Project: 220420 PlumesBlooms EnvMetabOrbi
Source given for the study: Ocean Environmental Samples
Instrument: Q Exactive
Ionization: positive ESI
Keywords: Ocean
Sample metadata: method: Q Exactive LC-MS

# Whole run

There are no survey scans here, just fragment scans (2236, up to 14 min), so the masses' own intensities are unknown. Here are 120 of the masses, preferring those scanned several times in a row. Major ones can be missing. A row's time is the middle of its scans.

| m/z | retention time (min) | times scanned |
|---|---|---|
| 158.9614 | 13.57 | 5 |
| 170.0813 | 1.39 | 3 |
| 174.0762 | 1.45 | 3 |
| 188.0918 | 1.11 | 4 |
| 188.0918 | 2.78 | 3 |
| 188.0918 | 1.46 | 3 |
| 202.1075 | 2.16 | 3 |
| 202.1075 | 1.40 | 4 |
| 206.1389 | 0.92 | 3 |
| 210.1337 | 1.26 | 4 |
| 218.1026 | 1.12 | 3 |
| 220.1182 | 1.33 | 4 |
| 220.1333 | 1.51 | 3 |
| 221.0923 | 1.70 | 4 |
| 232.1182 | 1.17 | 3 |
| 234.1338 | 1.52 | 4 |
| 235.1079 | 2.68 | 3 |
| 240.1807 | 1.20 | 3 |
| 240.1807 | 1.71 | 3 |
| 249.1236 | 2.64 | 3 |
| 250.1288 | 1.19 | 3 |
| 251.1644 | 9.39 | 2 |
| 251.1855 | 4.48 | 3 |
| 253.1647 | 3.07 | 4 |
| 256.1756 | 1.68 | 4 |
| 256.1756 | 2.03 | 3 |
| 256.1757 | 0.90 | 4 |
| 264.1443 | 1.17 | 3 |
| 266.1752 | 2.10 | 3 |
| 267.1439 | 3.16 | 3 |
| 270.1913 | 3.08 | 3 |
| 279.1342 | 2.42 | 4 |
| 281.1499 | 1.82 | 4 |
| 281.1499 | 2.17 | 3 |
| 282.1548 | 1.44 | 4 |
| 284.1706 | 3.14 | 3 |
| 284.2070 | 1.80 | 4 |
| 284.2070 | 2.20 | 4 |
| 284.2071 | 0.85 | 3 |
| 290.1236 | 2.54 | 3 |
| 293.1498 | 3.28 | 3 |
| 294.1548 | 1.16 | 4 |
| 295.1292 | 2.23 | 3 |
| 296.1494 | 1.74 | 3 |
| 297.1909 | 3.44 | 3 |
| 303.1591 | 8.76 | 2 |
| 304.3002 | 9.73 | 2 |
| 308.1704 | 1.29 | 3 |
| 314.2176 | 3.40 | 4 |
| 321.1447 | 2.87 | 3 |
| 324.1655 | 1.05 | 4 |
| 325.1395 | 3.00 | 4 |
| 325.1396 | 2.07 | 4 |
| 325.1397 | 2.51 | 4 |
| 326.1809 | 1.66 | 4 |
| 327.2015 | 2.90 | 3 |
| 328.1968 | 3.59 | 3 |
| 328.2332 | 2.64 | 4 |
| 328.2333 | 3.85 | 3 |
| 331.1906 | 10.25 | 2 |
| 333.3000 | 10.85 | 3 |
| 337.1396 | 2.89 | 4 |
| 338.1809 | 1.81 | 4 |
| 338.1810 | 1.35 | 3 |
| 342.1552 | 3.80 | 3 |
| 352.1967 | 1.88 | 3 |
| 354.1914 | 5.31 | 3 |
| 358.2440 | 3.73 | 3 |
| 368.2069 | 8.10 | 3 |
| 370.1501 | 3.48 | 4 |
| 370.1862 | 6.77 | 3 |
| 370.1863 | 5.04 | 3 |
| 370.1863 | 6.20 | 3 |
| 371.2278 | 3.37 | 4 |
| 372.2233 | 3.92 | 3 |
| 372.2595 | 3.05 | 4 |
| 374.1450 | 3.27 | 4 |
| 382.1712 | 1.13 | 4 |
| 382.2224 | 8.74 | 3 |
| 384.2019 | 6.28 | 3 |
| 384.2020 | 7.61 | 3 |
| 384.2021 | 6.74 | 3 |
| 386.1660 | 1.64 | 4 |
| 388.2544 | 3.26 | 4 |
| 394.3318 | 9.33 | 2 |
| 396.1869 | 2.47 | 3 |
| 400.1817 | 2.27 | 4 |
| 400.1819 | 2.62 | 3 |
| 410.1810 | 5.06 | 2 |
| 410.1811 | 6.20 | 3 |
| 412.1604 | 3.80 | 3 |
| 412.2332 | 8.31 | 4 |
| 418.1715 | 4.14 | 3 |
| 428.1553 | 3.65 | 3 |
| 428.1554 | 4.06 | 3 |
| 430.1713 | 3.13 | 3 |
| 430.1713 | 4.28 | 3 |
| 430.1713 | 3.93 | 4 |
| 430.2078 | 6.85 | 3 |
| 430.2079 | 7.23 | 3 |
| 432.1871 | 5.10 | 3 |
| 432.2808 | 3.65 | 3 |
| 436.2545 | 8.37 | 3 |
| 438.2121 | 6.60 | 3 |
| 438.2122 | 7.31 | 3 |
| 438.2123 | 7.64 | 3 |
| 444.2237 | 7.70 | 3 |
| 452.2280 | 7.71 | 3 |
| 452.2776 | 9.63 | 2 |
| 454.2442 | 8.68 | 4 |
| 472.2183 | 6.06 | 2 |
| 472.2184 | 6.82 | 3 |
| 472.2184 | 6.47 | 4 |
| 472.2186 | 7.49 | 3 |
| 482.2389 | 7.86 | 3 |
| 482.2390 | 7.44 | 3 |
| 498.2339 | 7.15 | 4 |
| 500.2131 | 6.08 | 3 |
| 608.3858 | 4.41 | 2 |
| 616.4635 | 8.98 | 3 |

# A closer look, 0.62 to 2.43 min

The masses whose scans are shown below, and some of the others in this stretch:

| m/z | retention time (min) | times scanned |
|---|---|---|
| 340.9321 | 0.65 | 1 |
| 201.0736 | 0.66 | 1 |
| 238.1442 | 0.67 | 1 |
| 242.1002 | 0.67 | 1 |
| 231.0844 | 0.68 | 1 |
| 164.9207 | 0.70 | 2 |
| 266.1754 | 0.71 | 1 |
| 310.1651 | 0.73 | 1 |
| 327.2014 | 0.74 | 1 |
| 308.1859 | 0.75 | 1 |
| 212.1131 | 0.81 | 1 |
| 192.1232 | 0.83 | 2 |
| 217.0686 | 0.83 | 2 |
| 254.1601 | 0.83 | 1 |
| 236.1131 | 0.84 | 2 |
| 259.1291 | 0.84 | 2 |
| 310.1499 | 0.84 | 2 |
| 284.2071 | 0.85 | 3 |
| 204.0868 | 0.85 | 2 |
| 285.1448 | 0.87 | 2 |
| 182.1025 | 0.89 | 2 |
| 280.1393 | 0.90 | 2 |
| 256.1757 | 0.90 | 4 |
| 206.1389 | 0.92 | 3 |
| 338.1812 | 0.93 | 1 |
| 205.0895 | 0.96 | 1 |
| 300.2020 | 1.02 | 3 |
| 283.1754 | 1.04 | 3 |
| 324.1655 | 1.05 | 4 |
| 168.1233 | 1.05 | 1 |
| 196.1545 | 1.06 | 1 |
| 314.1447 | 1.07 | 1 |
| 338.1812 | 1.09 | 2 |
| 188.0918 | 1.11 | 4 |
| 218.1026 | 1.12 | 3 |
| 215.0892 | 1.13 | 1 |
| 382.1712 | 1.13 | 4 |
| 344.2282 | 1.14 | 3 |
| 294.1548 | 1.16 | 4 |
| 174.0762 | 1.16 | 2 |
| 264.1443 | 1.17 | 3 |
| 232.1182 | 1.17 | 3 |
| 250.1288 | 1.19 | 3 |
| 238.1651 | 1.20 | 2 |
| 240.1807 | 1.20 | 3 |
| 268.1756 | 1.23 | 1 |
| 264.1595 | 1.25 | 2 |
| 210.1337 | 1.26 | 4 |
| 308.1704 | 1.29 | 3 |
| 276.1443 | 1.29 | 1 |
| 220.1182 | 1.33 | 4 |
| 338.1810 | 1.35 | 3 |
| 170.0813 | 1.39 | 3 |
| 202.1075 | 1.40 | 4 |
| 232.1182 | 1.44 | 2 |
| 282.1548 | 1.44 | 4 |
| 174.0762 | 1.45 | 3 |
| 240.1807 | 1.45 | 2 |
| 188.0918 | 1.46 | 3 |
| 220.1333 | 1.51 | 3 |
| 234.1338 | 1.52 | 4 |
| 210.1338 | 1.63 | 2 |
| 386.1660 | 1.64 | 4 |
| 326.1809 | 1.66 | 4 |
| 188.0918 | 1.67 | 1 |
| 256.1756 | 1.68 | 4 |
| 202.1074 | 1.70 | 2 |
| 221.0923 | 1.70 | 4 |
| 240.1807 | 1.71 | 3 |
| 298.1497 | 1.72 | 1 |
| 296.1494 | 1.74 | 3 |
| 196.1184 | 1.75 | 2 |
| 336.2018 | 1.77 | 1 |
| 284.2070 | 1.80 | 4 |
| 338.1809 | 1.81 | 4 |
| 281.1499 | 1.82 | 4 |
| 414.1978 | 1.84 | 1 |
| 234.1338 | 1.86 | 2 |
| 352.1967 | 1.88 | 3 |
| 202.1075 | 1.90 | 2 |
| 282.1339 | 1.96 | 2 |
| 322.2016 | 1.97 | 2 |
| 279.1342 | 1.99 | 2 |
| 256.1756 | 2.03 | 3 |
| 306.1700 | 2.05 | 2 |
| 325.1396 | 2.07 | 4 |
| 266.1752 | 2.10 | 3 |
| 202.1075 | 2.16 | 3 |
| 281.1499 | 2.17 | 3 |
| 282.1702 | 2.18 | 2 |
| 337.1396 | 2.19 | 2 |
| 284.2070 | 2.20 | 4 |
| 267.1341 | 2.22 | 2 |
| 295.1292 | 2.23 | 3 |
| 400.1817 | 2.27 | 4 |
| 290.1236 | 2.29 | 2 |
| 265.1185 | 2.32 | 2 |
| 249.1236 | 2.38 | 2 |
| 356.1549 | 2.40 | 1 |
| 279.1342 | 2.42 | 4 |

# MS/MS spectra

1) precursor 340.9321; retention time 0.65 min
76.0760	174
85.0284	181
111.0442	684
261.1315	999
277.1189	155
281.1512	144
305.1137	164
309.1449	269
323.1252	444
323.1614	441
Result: Likely inorganic or metal-containing ion. This scan alone may not settle the call.

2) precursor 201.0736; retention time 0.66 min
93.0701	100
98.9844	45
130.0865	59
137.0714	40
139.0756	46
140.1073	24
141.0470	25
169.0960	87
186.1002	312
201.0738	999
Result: Ion formula probably C7H14NaO5+. The call may need more than this one scan.

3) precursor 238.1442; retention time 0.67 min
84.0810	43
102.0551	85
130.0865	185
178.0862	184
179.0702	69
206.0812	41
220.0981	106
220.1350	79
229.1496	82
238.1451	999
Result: Ion formula probably C13H20NO3+.
Annotated peaks: m/z 84.0810 C5H10N+; m/z 102.0551 C4H8NO2+; m/z 130.0865 C6H12NO2+; m/z 178.0862 C10H12NO2+; m/z 179.0702 C10H11O3+; m/z 238.1451 C13H20NO3+ precursor

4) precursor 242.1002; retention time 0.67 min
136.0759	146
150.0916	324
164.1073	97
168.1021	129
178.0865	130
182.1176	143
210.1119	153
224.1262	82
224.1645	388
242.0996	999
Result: No confident match or formula.

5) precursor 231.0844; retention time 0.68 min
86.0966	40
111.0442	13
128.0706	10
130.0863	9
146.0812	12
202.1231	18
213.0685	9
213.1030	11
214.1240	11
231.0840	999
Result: Low-mass fragments fit 128.0706 C6H10NO2+.

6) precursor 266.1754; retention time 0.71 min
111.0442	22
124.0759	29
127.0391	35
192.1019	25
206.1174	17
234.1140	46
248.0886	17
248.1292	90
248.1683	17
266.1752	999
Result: Ion formula probably C15H24NO3+.

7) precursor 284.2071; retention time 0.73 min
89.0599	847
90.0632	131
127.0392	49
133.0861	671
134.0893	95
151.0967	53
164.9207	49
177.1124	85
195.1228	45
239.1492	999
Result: [M+NH4]+ of C12H26O6; best candidate, uncertain: 3,6,9,12,15-Pentaoxaheptadecan-1-ol, CCOCCOCCOCCOCCOCCO. Likely class: Organooxygen compounds.
Annotated peaks: m/z 89.0599 C4H9O2+; m/z 127.0392 C6H7O3+; m/z 133.0861 C6H13O3+; m/z 151.0967 C6H15O4+; m/z 195.1228 C8H19O5+; m/z 239.1492 C10H23O6+
Possible structures for C12H26O6 [M+NH4]+ (probability): 54% 3,6,9,12,15-Pentaoxaheptadecan-1-ol, CCOCCOCCOCCOCCOCCO; 46% not listed

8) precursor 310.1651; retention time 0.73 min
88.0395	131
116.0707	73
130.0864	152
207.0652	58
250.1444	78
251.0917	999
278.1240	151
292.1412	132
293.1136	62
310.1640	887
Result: Likely Sinapine, COc1cc(C=CC(=O)OCC[N+](C)(C)C)cc(OC)c1O (C16H24NO5, [M]+).
Annotated peaks: m/z 88.0395 C3H6NO2+; m/z 116.0707 C5H10NO2+; m/z 130.0864 C6H12NO2+; m/z 207.0652 C11H11O4+ from *C(=O)C=Cc1cc(OC)c(O)c(OC)c1; m/z 250.1444 C14H20NO3+; m/z 251.0917 C13H15O5+ from *CCOC(=O)C=Cc1cc(OC)c(O)c(OC)c1; m/z 310.1640 C16H24NO5+ precursor
Possible structures for C16H24NO5 [M]+ (probability): 78% Sinapine, COc1cc(C=CC(=O)OCC[N+](C)(C)C)cc(OC)c1O; 12% COc1cc(C=CC(=O)OCC[N+](C)(C)C)c(OC)cc1O; 10% not listed

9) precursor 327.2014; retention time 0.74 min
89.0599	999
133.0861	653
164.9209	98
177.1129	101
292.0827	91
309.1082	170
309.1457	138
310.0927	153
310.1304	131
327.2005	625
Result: heptaethylene glycol, OCCOCCOCCOCCOCCOCCOCCO; C14H30O8, [M+H]+. No standard was run. Likely class: Organooxygen compounds. This scan alone may not settle the call.
Annotated peaks: m/z 89.0599 C4H9O2+ from *CCOCCO; m/z 133.0861 C6H13O3+ from *CCOCCOCCO; m/z 177.1129 C8H17O4+ from *CCOCCOCCOCCO; m/z 327.2005 C14H31O8+ precursor
Possible structures for C14H30O8 [M+H]+ (probability): 92% heptaethylene glycol, OCCOCCOCCOCCOCCOCCOCCO; 8% not listed

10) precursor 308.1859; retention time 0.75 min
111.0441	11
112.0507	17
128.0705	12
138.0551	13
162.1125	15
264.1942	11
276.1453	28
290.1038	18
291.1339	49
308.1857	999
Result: Ion formula probably C17H26NO4+. This scan alone may not settle the call.
Annotated peaks: m/z 111.0441 C6H7O2+; m/z 128.0705 C6H10NO2+; m/z 138.0551 C7H8NO2+; m/z 162.1125 C7H16NO3+; m/z 308.1857 C17H26NO4+ precursor

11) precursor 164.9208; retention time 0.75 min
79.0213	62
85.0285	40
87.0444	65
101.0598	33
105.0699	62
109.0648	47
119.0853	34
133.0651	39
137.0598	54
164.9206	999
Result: Unassigned.

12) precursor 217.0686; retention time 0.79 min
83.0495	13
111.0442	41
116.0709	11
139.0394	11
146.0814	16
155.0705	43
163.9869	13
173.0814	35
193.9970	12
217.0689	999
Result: Ion formula probably C7H14NaO6+. This scan alone may not settle the call.

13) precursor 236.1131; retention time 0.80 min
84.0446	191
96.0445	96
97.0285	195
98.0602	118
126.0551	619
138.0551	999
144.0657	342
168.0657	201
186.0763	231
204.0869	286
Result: [M+H]+ of C9H17NO6; probably Methyl 2-acetamido-2-deoxy-glucopyranoside, COC1OC(CO)C(O)C(O)C1NC(C)=O or a near isomer. Likely class: Organooxygen compounds.
Annotated peaks: m/z 84.0446 C4H6NO+; m/z 96.0445 C5H6NO+; m/z 97.0285 C5H5O2+; m/z 98.0602 C5H8NO+; m/z 126.0551 C6H8NO2+; m/z 138.0551 C7H8NO2+; m/z 144.0657 C6H10NO3+; m/z 168.0657 C8H10NO3+; m/z 186.0763 C8H12NO4+; m/z 204.0869 C8H14NO5+

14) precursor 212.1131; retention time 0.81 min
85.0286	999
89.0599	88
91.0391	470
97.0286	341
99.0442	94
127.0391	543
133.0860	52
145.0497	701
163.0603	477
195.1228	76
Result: Tentatively Methyl beta-galactoside, COC1OC(CO)C(O)C(O)C1O or a related isomer (C7H14O6, [M+NH4]+). Likely class: Organooxygen compounds.
Annotated peaks: m/z 85.0286 C4H5O2+; m/z 89.0599 C4H9O2+; m/z 91.0391 C3H7O3+; m/z 97.0286 C5H5O2+; m/z 99.0442 C5H7O2+; m/z 127.0391 C6H7O3+; m/z 133.0860 C6H13O3+; m/z 145.0497 C6H9O4+; m/z 163.0603 C6H11O5+

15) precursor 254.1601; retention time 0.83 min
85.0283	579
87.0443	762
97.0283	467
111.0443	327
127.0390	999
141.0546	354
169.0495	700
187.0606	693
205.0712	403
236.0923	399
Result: Ion formula probably C10H24NO6+. The call may need more than this one scan.
Annotated peaks: m/z 85.0283 C4H5O2+; m/z 87.0443 C4H7O2+; m/z 97.0283 C5H5O2+; m/z 111.0443 C6H7O2+; m/z 127.0390 C6H7O3+; m/z 141.0546 C7H9O3+
Possible structures for C10H20O6 [M+NH4]+ (probability): 10% 2-[2-(2-methoxyethoxy)ethoxy]ethyl 2-methoxyacetate, COCCOCCOCCOC(=O)COC; 8% methyl 2-[2-[2-(2-methoxyethoxy)ethoxy]ethoxy]acetate, COCCOCCOCCOCC(=O)OC; 8% COCCOCCOCCOC(=O)C(C)O (in silico); 74% not listed

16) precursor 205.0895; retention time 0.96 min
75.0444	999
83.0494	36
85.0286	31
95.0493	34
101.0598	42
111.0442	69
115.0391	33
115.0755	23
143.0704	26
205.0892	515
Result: Tentative formulas, best first: C9H17O3S+, score 0.89. Under C9H17O3S+: peaks explained: 111.0442 C6H7O2+, 101.0598 C5H9O2+, 75.0444 C3H7O2+.

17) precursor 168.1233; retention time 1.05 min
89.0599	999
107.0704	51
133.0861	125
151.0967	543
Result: Likely Triethylene glycol, OCCOCCOCCO (C6H14O4, [M+NH4]+). Likely class: Organooxygen compounds.
Annotated peaks: m/z 89.0599 C4H9O2+ from *CCOCCO; m/z 107.0704 C4H11O3+ from *OCCOCCO; m/z 133.0861 C6H13O3+; m/z 151.0967 C6H15O4+
Possible structures for C6H14O4 [M+NH4]+ (probability): 81% Triethylene glycol, OCCOCCOCCO; 19% not listed

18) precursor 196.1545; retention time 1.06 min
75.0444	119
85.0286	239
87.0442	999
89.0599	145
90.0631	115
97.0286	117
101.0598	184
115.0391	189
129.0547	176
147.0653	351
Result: Likely formula C8H18O4 ([M+NH4]+, ion C8H22NO4+).
Annotated peaks: m/z 75.0444 C3H7O2+; m/z 85.0286 C4H5O2+; m/z 87.0442 C4H7O2+; m/z 89.0599 C4H9O2+; m/z 101.0598 C5H9O2+

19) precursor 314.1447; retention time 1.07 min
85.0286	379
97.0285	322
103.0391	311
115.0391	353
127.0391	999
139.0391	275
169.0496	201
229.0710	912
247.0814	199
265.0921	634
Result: Tentatively COC(=O)C1(OC)CC(O)C(O)C(C(O)C(O)CO)O1 or a related isomer (C11H20O9, [M+NH4]+). Likely class: Organooxygen compounds.
Annotated peaks: m/z 85.0286 C4H5O2+; m/z 97.0285 C5H5O2+; m/z 103.0391 C4H7O3+; m/z 115.0391 C5H7O3+; m/z 127.0391 C6H7O3+; m/z 139.0391 C7H7O3+; m/z 169.0496 C8H9O4+; m/z 229.0710 C10H13O6+; m/z 247.0814 C10H15O7+; m/z 265.0921 C10H17O8+
Possible structures for C11H20O9 [M+NH4]+ (probability): 20% COC(=O)C1(OC)CC(O)C(O)C(C(O)C(O)CO)O1; 80% not listed

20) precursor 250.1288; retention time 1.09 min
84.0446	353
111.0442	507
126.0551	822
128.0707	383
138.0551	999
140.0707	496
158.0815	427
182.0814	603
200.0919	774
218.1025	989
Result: Likely formula C10H19NO6 ([M+H]+, ion C10H20NO6+). Likely class: Organooxygen compounds.
Annotated peaks: m/z 84.0446 C4H6NO+; m/z 111.0442 C6H7O2+; m/z 126.0551 C6H8NO2+; m/z 128.0707 C6H10NO2+; m/z 138.0551 C7H8NO2+; m/z 140.0707 C7H10NO2+; m/z 158.0815 C7H12NO3+; m/z 182.0814 C9H12NO3+; m/z 200.0919 C9H14NO4+; m/z 218.1025 C9H16NO5+

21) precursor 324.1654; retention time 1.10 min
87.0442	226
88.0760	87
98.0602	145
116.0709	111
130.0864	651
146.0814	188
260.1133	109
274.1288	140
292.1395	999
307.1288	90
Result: Likely formula C13H25NO8 ([M+H]+, ion C13H26NO8+). Likely class: Organooxygen compounds.
Annotated peaks: m/z 87.0442 C4H7O2+; m/z 88.0760 C4H10NO+; m/z 98.0602 C5H8NO+; m/z 116.0709 C5H10NO2+; m/z 130.0864 C6H12NO2+; m/z 146.0814 C6H12NO3+; m/z 260.1133 C11H18NO6+; m/z 274.1288 C12H20NO6+; m/z 292.1395 C12H22NO7+

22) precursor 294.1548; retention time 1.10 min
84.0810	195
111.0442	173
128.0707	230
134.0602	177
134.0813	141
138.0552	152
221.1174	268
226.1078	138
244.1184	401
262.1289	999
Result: Likely formula C12H23NO7 ([M+H]+, ion C12H24NO7+).
Annotated peaks: m/z 84.0810 C5H10N+; m/z 111.0442 C6H7O2+; m/z 128.0707 C6H10NO2+; m/z 134.0602 C8H8NO+; m/z 134.0813 C5H12NO3+; m/z 138.0552 C7H8NO2+; m/z 226.1078 C11H16NO4+; m/z 244.1184 C11H18NO5+; m/z 262.1289 C11H20NO6+

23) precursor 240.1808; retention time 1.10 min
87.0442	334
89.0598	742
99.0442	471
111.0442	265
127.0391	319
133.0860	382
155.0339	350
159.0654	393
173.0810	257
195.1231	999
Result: Likely formula C10H22O5 ([M+NH4]+, ion C10H26NO5+).
Annotated peaks: m/z 87.0442 C4H7O2+; m/z 89.0598 C4H9O2+; m/z 99.0442 C5H7O2+; m/z 111.0442 C6H7O2+; m/z 195.1231 C8H19O5+

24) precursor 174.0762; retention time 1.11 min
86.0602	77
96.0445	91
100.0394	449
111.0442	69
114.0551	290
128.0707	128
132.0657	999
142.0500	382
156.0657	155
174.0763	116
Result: Likely formula C7H11NO4 ([M+H]+, ion C7H12NO4+).
Annotated peaks: m/z 86.0602 C4H8NO+; m/z 96.0445 C5H6NO+; m/z 100.0394 C4H6NO2+; m/z 111.0442 C6H7O2+; m/z 114.0551 C5H8NO2+; m/z 128.0707 C6H10NO2+; m/z 132.0657 C5H10NO3+; m/z 142.0500 C6H8NO3+; m/z 156.0657 C7H10NO3+; m/z 174.0763 C7H12NO4+ precursor

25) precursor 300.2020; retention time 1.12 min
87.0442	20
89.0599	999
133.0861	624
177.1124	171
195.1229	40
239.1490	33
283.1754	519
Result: Hexaethylene glycol, OCCOCCOCCOCCOCCOCCO; C12H26O7, [M+NH4]+. No standard was run. Likely class: Organooxygen compounds.
Annotated peaks: m/z 89.0599 C4H9O2+ from *CCOCCO; m/z 133.0861 C6H13O3+ from *CCOCCOCCO; m/z 283.1754 C12H27O7+
Possible structures for C12H26O7 [M+NH4]+ (probability): 95% Hexaethylene glycol, OCCOCCOCCOCCOCCOCCO; 5% not listed

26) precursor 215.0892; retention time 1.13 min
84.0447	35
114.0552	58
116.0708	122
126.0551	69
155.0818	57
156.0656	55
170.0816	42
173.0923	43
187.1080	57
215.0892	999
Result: Ion formula probably C8H16NaO5+. This scan alone may not settle the call.

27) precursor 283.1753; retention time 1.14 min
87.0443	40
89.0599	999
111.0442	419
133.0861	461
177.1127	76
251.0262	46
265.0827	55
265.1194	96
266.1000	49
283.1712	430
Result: Tentative: Hexaethylene glycol (C12H26O7, [M+H]+), OCCOCCOCCOCCOCCOCCO, or a close isomer. Class: Organooxygen compounds.
Annotated peaks: m/z 87.0443 C4H7O2+; m/z 89.0599 C4H9O2+; m/z 133.0861 C6H13O3+; m/z 177.1127 C8H17O4+

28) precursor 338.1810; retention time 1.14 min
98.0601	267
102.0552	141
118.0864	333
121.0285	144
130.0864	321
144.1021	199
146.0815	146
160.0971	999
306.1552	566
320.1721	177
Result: Composition C14H28NO8+; not identified further. Likely class: Organooxygen compounds.
Annotated peaks: m/z 98.0601 C5H8NO+; m/z 102.0552 C4H8NO2+; m/z 118.0864 C5H12NO2+; m/z 121.0285 C7H5O2+; m/z 130.0864 C6H12NO2+; m/z 144.1021 C7H14NO2+; m/z 146.0815 C6H12NO3+; m/z 160.0971 C7H14NO3+; m/z 306.1552 C13H24NO7+

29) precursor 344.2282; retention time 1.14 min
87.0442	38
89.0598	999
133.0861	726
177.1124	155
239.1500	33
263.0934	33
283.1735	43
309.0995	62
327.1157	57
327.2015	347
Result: heptaethylene glycol, OCCOCCOCCOCCOCCOCCOCCO; C14H30O8, [M+NH4]+. No standard was run. Likely class: Organooxygen compounds.
Annotated peaks: m/z 89.0598 C4H9O2+ from *CCOCCO; m/z 133.0861 C6H13O3+ from *CCOCCOCCO; m/z 177.1124 C8H17O4+ from *CCOCCOCCOCCO; m/z 327.2015 C14H31O8+
Possible structures for C14H30O8 [M+NH4]+ (probability): 93% heptaethylene glycol, OCCOCCOCCOCCOCCOCCOCCO; 7% not listed

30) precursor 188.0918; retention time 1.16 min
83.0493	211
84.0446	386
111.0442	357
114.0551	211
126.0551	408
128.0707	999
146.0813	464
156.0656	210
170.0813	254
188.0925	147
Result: Composition C8H14NO4+; not identified further. Likely class: Organooxygen compounds. May be an in-source fragment.
Annotated peaks: m/z 83.0493 C5H7O+; m/z 84.0446 C4H6NO+; m/z 111.0442 C6H7O2+; m/z 114.0551 C5H8NO2+; m/z 126.0551 C6H8NO2+; m/z 128.0707 C6H10NO2+; m/z 146.0813 C6H12NO3+; m/z 156.0656 C7H10NO3+; m/z 170.0813 C8H12NO3+; m/z 188.0925 C8H14NO4+ precursor

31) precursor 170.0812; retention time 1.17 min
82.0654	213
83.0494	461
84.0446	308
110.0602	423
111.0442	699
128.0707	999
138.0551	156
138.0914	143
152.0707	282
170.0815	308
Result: Composition C8H12NO3+; not identified further. May be an in-source fragment.
Annotated peaks: m/z 82.0654 C5H8N+; m/z 83.0494 C5H7O+; m/z 84.0446 C4H6NO+; m/z 110.0602 C6H8NO+; m/z 111.0442 C6H7O2+; m/z 128.0707 C6H10NO2+; m/z 138.0551 C7H8NO2+; m/z 152.0707 C8H10NO2+; m/z 170.0815 C8H12NO3+ precursor

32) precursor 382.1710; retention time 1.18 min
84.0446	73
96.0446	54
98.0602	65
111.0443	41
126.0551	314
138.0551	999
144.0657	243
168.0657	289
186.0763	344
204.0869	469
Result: Likely formula C15H27NO10 ([M+H]+, ion C15H28NO10+). Likely class: Organooxygen compounds.
Annotated peaks: m/z 84.0446 C4H6NO+; m/z 96.0446 C5H6NO+; m/z 98.0602 C5H8NO+; m/z 111.0443 C6H7O2+; m/z 126.0551 C6H8NO2+; m/z 138.0551 C7H8NO2+; m/z 144.0657 C6H10NO3+; m/z 168.0657 C8H10NO3+; m/z 186.0763 C8H12NO4+; m/z 204.0869 C8H14NO5+

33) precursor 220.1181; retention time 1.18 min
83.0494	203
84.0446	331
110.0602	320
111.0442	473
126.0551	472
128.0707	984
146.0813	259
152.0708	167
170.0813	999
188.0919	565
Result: Likely formula C9H17NO5 ([M+H]+, ion C9H18NO5+). Likely class: Organooxygen compounds.
Annotated peaks: m/z 83.0494 C5H7O+; m/z 84.0446 C4H6NO+; m/z 110.0602 C6H8NO+; m/z 111.0442 C6H7O2+; m/z 126.0551 C6H8NO2+; m/z 128.0707 C6H10NO2+; m/z 146.0813 C6H12NO3+; m/z 152.0708 C8H10NO2+; m/z 170.0813 C8H12NO3+; m/z 188.0919 C8H14NO4+

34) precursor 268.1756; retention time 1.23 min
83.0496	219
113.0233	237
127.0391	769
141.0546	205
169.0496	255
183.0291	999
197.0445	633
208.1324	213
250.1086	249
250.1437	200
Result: Ion formula probably C11H26NO6+. The call may need more than this one scan.

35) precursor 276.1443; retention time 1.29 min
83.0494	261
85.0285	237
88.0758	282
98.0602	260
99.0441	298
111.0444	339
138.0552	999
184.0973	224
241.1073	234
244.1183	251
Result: Likely formula C12H21NO6 ([M+H]+, ion C12H22NO6+).
Annotated peaks: m/z 83.0494 C5H7O+; m/z 85.0285 C4H5O2+; m/z 88.0758 C4H10NO+; m/z 98.0602 C5H8NO+; m/z 99.0441 C5H7O2+; m/z 111.0444 C6H7O2+; m/z 138.0552 C7H8NO2+; m/z 184.0973 C9H14NO3+; m/z 241.1073 C12H17O5+; m/z 244.1183 C11H18NO5+

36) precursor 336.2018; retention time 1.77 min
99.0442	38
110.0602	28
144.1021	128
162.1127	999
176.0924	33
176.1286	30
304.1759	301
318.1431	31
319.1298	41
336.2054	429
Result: Likely formula C15H29NO7 ([M+H]+, ion C15H30NO7+).
Annotated peaks: m/z 144.1021 C7H14NO2+; m/z 162.1127 C7H16NO3+; m/z 304.1759 C14H26NO6+; m/z 336.2054 C15H30NO7+ precursor

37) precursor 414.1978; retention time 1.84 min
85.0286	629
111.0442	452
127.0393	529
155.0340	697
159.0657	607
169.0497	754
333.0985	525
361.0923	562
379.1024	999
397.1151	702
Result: Low-mass fragments fit 169.0497 C8H9O4+, 159.0657 C7H11O4+, 155.0340 C7H7O4+, 127.0393 C6H7O3+, 111.0442 C6H7O2+, 85.0286 C4H5O2+.

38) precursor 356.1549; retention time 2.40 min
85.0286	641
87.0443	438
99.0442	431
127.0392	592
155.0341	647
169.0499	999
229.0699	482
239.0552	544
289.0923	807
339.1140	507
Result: Likely formula C13H22O10 ([M+NH4]+, ion C13H26NO10+).
Annotated peaks: m/z 85.0286 C4H5O2+; m/z 87.0443 C4H7O2+; m/z 99.0442 C5H7O2+; m/z 127.0392 C6H7O3+; m/z 155.0341 C7H7O4+; m/z 169.0499 C8H9O4+; m/z 239.0552 C11H11O6+; m/z 289.0923 C12H17O8+

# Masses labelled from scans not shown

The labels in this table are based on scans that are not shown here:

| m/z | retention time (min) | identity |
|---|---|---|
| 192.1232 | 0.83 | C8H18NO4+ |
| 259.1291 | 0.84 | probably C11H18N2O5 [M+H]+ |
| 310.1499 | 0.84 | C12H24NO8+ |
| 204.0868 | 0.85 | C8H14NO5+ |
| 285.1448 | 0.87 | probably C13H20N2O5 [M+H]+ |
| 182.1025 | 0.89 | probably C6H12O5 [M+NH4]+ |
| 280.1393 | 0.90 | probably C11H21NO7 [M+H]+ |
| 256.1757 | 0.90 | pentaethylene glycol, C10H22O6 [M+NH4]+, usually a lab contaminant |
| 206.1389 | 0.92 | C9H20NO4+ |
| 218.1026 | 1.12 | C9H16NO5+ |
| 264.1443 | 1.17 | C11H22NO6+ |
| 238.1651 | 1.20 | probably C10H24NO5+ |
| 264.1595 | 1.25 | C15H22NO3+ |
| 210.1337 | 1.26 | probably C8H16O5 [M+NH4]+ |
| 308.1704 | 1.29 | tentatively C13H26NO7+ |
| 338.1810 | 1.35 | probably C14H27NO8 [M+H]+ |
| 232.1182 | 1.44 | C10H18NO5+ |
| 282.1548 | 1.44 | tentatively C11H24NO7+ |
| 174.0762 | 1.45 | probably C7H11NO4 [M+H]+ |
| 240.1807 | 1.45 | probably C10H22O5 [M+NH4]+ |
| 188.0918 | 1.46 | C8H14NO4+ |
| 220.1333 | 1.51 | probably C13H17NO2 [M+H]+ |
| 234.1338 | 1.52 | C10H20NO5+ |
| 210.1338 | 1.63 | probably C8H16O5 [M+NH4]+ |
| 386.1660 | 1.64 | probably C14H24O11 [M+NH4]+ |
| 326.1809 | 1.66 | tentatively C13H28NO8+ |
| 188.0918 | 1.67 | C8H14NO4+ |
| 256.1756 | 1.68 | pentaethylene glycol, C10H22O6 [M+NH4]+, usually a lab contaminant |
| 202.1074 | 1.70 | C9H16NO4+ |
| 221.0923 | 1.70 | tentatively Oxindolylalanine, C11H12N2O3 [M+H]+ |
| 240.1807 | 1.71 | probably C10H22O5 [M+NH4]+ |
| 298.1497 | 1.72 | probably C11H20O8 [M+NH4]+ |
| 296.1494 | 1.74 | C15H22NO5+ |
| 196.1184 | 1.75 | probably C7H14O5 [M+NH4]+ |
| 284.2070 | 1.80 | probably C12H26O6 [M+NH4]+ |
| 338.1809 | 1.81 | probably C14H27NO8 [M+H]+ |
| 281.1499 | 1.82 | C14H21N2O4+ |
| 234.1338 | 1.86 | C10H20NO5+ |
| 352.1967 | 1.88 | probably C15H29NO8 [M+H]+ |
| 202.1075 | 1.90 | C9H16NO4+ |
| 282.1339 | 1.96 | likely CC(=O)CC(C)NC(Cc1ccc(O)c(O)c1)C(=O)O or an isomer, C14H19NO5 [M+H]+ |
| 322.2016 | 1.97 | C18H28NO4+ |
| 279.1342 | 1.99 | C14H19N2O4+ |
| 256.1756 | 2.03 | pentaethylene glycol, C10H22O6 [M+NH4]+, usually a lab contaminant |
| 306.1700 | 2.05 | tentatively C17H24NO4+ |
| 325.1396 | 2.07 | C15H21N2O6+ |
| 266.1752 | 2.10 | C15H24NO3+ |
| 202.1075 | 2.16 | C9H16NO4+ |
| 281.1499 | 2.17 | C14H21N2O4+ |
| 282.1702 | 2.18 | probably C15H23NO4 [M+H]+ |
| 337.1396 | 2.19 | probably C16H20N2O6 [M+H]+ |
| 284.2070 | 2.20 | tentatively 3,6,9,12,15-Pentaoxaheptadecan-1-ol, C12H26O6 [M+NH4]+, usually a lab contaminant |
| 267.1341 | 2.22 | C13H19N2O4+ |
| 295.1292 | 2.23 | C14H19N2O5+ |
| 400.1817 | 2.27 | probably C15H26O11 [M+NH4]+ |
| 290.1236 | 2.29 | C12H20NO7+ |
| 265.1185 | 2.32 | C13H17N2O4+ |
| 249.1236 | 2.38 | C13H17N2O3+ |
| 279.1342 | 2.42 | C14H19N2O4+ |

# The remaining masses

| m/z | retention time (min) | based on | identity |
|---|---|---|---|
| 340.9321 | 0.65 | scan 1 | probably an inorganic or metal-containing ion |
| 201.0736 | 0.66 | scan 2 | tentatively C7H14NaO5+ |
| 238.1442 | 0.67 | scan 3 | tentatively C13H20NO3+ |
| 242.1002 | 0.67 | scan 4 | no label |
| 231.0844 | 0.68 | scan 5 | no label |
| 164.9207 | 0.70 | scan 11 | no label |
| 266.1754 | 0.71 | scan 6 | tentatively C15H24NO3+ |
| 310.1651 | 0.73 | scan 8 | likely Sinapine, C16H24NO5 [M]+ |
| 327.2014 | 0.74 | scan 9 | likely heptaethylene glycol, C14H30O8 [M+H]+, usually a lab contaminant |
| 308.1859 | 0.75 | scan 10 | tentatively C17H26NO4+ |
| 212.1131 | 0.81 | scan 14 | tentatively Methyl beta-galactoside or an isomer, C7H14O6 [M+NH4]+ |
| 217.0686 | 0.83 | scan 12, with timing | probably [M+Na]+ of the molecule that gives 212.1131 (tentatively Methyl beta-galactoside or an isomer) |
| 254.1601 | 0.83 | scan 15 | tentatively C10H24NO6+ |
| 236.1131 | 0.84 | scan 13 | likely Methyl 2-acetamido-2-deoxy-glucopyranoside or an isomer, C9H17NO6 [M+H]+ |
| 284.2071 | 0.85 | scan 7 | tentatively 3,6,9,12,15-Pentaoxaheptadecan-1-ol, C12H26O6 [M+NH4]+, usually a lab contaminant |
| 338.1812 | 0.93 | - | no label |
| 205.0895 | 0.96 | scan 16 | no label |
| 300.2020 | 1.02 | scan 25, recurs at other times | Hexaethylene glycol, C12H26O7 [M+NH4]+, usually a lab contaminant (perhaps background, or a peak's tail) |
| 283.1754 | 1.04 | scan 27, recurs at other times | tentatively Hexaethylene glycol or an isomer, C12H26O7 [M+H]+, usually a lab contaminant (perhaps background, or a peak's tail) |
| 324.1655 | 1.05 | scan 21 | probably C13H25NO8 [M+H]+ |
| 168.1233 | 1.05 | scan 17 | likely Triethylene glycol, C6H14O4 [M+NH4]+, usually a lab contaminant |
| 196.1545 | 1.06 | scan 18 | probably C8H18O4 [M+NH4]+ |
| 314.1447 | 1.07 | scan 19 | tentatively COC(=O)C1(OC)CC(O)C(O)C(C(O)C(O)CO)O1 or an isomer, C11H20O9 [M+NH4]+ |
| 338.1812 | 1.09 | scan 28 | C14H28NO8+ |
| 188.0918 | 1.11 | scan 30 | C8H14NO4+ |
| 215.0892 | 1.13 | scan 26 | tentatively C8H16NaO5+ |
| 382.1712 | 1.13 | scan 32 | probably C15H27NO10 [M+H]+ |
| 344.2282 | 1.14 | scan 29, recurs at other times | heptaethylene glycol, C14H30O8 [M+NH4]+, usually a lab contaminant (perhaps background, or a peak's tail) |
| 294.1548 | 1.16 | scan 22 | probably C12H23NO7 [M+H]+ |
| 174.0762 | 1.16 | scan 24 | probably C7H11NO4 [M+H]+ |
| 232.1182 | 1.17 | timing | probably [M+H-H2O]+ of the molecule that gives 250.1288 (C10H19NO6) |
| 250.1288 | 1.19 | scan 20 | probably C10H19NO6 [M+H]+ |
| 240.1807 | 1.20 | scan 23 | probably C10H22O5 [M+NH4]+ |
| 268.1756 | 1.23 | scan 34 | tentatively C11H26NO6+ |
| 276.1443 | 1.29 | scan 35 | probably C12H21NO6 [M+H]+ |
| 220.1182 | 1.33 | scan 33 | probably C9H17NO5 [M+H]+ |
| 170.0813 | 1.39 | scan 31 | C8H12NO3+ |
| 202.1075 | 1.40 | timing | probably [M+H-H2O]+ of the molecule that gives 220.1182 (C9H17NO5) |
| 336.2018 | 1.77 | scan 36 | probably C15H29NO7 [M+H]+ |
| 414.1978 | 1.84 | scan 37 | no label |
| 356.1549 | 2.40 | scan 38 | probably C13H22O10 [M+NH4]+ |

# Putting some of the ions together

- At 0.81 min, 2 masses probably come from one molecule, tentatively Methyl beta-galactoside or an isomer (C7H14O6): 212.1131 [M+NH4]+ and 217.0686 [M+Na]+.
- At 1.19 min, 2 masses probably come from one molecule, C10H19NO6: 250.1288 [M+H]+ and 232.1182 [M+H-H2O]+.
- At 1.33 min, 2 masses probably come from one molecule, C9H17NO5: 220.1182 [M+H]+ and 202.1075 [M+H-H2O]+.